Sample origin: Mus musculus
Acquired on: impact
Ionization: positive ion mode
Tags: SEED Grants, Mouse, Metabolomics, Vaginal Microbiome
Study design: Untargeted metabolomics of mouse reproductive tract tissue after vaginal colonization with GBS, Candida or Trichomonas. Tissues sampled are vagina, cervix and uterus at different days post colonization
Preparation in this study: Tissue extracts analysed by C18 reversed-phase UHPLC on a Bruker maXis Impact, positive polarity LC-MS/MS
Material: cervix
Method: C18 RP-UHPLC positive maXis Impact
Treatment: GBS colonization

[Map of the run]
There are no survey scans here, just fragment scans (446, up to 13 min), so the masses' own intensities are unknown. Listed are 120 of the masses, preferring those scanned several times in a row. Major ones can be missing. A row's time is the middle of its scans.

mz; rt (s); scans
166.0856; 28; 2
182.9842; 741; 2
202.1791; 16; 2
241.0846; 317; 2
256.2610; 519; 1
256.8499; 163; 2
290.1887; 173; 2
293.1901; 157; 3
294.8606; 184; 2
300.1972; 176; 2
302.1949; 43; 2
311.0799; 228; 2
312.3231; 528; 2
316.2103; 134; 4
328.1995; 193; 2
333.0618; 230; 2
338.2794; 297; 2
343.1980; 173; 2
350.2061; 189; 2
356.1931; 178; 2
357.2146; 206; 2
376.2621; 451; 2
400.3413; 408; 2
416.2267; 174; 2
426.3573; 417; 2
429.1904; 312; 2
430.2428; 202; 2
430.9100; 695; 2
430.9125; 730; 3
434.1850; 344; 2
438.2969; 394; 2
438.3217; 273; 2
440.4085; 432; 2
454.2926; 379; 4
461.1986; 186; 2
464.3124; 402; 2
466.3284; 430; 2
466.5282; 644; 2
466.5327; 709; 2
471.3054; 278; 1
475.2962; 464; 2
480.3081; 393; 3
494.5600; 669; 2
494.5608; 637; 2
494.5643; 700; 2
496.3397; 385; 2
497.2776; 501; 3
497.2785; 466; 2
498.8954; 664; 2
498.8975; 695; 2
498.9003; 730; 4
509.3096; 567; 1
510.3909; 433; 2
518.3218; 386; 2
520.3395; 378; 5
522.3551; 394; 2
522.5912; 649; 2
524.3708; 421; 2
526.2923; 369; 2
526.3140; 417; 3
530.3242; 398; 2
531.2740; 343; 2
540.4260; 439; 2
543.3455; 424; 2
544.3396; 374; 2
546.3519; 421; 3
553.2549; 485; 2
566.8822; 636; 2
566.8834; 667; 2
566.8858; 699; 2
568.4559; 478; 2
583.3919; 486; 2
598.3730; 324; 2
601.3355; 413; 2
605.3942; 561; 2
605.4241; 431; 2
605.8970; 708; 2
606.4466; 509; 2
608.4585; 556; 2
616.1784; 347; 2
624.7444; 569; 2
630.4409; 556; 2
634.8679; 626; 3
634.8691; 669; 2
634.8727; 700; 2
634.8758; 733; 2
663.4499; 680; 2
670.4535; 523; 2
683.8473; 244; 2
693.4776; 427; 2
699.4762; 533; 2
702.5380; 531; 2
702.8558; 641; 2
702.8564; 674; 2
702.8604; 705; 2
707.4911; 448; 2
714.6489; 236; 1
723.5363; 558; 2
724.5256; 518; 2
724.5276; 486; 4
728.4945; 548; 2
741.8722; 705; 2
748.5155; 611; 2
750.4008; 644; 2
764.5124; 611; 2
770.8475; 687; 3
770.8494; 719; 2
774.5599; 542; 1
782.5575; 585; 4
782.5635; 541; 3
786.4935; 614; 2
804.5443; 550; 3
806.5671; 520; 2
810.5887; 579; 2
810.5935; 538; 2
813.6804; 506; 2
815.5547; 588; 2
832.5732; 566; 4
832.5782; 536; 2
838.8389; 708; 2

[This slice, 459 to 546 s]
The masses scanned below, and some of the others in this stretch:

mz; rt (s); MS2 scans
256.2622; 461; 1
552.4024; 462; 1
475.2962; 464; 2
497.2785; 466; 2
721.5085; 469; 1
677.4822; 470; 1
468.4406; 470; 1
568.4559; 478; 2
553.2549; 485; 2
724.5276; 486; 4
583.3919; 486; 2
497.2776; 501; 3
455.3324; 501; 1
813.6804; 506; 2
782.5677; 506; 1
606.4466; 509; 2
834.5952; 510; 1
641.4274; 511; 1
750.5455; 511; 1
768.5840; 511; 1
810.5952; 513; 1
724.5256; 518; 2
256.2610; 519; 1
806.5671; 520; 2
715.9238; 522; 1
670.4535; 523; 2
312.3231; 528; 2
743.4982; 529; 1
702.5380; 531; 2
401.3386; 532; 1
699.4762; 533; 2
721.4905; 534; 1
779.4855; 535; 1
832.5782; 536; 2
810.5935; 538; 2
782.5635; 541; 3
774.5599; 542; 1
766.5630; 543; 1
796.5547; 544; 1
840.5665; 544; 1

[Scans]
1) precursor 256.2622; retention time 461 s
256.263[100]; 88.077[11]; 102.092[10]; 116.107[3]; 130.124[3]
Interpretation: [M+H]+ of C16H33NO; probably Palmitamide, CCCCCCCCCCCCCCCC(N)=O or a near isomer.

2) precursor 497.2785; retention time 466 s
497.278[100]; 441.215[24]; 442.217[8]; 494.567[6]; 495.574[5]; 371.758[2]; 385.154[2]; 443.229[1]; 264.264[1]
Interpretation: Neutral losses: C4H8 to 441.215. Likely formula C28H43O4P ([M+Na]+, ion C28H43NaO4P+). Class: Organic phosphoric acids and derivatives. This ion alone may not settle the call.

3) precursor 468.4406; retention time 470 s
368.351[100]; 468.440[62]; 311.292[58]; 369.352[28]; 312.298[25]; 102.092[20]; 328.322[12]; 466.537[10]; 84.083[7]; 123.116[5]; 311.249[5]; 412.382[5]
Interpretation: Tentatively CCCCCCCCCCCCCCCCCC(=O)OCCN1C(C)(C)CC(O)CC1(C)C or a related isomer (C29H57NO3, [M+H]+). Class: Fatty Acyls.

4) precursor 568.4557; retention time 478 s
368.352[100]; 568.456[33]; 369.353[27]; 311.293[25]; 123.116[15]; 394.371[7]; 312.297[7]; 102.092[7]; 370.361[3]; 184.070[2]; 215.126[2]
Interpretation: Likely formula C33H61NO6 ([M+H]+, ion C33H62NO6+).
Candidates for C33H61NO6 [M+H]+, with the chance of each: CCCCCCCCCCCCCCCCCC(=O)OCCN1C(C)(C)CC(OC(=O)CCC(=O)O)CC1(C)C (in silico) (0.21); something else (0.79)

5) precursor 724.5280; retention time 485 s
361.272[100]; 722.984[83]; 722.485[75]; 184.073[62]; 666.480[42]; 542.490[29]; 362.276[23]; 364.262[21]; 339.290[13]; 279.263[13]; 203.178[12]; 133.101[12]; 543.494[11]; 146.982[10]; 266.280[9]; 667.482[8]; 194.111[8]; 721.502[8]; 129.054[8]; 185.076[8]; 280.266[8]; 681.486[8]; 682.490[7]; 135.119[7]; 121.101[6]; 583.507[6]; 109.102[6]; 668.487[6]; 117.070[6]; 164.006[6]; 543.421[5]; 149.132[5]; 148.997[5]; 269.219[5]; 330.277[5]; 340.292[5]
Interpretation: Composition C41H75NO7P+; not identified further.

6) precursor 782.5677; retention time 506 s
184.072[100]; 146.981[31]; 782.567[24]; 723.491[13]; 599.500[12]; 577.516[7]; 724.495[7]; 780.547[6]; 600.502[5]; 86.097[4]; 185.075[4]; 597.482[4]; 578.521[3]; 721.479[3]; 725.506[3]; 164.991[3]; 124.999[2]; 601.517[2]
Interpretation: Best ion formula, uncertain: C42H82NNaO8P+. Class: Glycerophospholipids.

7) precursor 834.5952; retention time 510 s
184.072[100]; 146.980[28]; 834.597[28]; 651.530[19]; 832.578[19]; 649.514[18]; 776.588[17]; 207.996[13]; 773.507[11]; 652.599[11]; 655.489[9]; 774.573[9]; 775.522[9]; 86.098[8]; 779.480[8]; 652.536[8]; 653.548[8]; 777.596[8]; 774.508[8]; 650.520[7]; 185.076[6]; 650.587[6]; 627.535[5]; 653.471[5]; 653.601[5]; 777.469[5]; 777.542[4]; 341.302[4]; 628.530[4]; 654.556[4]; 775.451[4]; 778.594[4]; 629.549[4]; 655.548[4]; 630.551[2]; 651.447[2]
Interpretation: Composition C48H85NO8P+; not identified further. This scan alone may not settle the call.

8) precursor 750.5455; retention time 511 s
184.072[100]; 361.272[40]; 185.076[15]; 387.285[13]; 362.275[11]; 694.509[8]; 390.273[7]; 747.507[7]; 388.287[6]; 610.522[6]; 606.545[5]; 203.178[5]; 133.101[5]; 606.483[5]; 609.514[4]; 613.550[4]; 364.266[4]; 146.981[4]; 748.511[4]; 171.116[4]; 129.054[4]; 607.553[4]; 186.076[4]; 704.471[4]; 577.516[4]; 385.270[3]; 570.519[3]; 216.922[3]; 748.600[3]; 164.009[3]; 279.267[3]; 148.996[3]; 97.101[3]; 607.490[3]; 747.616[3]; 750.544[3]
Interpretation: Composition C43H77NO7P+; not identified further.

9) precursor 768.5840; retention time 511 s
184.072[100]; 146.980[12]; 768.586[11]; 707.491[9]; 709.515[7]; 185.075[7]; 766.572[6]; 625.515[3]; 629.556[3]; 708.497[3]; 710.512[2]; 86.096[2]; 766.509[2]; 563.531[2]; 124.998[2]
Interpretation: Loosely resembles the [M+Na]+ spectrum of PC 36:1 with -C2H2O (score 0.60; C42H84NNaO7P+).

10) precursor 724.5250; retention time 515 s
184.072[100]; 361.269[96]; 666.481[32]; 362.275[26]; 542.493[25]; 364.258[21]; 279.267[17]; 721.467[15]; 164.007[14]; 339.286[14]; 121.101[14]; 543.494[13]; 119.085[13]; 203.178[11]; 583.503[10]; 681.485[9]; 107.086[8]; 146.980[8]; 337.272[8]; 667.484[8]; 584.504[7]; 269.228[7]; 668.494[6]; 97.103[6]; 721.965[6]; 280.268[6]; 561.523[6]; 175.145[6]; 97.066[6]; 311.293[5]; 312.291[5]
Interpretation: Composition C41H75NO7P+; not identified further. Class: Glycerophospholipids.

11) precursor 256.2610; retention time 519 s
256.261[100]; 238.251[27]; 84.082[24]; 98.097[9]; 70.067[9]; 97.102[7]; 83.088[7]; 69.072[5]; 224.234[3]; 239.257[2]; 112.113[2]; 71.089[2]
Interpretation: Neutral losses: H2O to 238.251, CH4O to 224.234.

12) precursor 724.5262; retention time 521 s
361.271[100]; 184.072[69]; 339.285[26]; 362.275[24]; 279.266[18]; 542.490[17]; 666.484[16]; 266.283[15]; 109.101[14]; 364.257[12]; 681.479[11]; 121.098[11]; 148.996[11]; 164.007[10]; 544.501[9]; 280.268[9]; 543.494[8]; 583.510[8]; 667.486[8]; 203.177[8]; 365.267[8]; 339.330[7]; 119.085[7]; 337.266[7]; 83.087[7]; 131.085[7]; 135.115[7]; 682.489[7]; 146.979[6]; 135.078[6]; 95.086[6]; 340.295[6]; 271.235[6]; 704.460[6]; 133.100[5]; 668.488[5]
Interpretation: Composition C41H75NO7P+; not identified further.

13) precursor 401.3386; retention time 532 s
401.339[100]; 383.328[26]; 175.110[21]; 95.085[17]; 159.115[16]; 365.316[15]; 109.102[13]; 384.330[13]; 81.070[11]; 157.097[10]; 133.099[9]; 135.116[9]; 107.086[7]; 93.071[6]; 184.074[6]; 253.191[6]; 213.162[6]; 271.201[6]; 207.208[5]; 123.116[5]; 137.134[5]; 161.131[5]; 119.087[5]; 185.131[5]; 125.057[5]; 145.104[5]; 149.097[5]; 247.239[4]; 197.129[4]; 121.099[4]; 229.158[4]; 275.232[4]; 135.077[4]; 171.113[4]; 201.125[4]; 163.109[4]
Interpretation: Neutral losses: H2O to 383.328, 2 H2O to 365.316. Composition C27H45O2+; not identified further. This scan alone may not settle the call.

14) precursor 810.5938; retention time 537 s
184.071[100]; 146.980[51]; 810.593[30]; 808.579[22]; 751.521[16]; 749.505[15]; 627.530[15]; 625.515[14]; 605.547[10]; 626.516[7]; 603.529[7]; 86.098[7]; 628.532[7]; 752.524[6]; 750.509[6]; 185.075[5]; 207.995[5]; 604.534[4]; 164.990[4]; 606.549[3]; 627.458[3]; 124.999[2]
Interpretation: Composition C44H86NNaO8P+; not identified further. Class: Glycerophospholipids.

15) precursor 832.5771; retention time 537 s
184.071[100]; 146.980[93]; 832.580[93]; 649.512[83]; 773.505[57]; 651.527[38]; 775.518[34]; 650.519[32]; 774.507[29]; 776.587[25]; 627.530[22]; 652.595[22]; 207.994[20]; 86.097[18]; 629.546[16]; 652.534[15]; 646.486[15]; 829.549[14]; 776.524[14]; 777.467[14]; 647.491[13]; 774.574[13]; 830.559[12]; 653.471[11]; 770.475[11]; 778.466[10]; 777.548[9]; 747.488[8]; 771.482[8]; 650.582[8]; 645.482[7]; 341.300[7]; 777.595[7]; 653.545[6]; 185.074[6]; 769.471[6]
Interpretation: Neutral losses: C3H9N to 773.505. Best ion formula, uncertain: C46H84NNaO8P+.

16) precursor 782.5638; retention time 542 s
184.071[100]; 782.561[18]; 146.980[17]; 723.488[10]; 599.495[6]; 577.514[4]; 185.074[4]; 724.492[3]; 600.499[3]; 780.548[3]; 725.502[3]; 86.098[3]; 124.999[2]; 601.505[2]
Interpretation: Best ion formula, uncertain: C42H82NNaO8P+.

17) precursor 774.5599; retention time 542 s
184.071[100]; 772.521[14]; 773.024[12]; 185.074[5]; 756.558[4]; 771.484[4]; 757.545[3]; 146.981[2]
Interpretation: Best ion formula, uncertain: C42H81NO9P+.

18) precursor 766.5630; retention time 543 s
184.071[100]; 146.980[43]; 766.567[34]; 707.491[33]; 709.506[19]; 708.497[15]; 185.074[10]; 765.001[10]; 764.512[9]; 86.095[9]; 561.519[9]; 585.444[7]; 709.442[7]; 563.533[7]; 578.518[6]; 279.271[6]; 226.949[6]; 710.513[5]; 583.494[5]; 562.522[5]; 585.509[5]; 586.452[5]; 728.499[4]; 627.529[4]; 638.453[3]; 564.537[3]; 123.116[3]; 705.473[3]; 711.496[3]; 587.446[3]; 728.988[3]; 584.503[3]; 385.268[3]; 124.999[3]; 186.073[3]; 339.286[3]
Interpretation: Neutral losses: C3H9N to 707.491. Fragments with one fitting formula: 86.095 C5H12N+.

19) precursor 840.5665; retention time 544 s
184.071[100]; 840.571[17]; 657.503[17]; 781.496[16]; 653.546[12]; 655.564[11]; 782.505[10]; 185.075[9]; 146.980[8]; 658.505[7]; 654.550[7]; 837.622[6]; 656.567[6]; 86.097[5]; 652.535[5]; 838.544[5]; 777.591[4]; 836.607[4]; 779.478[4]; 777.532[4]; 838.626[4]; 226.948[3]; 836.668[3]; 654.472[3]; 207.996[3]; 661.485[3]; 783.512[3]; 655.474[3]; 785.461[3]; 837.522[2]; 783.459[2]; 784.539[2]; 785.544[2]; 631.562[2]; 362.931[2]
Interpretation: Neutral losses: C3H9N to 781.496. Fragments with one fitting formula: 86.097 C5H12N+.

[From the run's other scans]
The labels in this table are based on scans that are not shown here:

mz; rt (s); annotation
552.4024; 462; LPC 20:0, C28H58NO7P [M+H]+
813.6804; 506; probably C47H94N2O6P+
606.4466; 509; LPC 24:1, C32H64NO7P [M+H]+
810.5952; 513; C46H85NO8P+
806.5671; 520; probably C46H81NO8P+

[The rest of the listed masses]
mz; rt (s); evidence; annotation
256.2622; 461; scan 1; likely Palmitamide or an isomer, C16H33NO [M+H]+, usually a lab contaminant
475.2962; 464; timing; probably [M+H]+ of the molecule that gives 497.2785 (C28H43O4P)
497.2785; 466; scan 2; probably C28H43O4P [M+Na]+
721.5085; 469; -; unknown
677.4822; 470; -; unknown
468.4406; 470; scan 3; tentatively CCCCCCCCCCCCCCCCCC(=O)OCCN1C(C)(C)CC(O)CC1(C)C or an isomer, C29H57NO3 [M+H]+, usually a lab contaminant
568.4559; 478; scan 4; probably C33H61NO6 [M+H]+
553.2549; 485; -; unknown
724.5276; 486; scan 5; probably C41H75NO7P+
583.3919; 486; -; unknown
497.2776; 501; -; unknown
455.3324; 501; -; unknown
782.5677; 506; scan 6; tentatively C42H82NNaO8P+
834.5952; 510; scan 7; probably C48H85NO8P+
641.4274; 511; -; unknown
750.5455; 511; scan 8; probably C43H77NO7P+
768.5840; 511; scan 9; unknown
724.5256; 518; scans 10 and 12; C41H75NO7P+
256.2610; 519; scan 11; unknown
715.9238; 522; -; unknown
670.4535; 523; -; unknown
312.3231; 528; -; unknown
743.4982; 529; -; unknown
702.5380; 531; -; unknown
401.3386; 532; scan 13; probably C27H45O2+
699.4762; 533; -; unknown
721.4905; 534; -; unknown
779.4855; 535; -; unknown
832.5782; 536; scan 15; tentatively C46H84NNaO8P+
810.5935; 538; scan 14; C44H86NNaO8P+
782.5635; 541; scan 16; tentatively C42H82NNaO8P+
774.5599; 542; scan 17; tentatively C42H81NO9P+
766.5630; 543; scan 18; unknown
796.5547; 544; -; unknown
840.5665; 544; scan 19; unknown

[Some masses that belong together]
- At 466 s, 2 masses probably come from one molecule, C28H43O4P: 497.2785 [M+Na]+ and 475.2962 [M+H]+.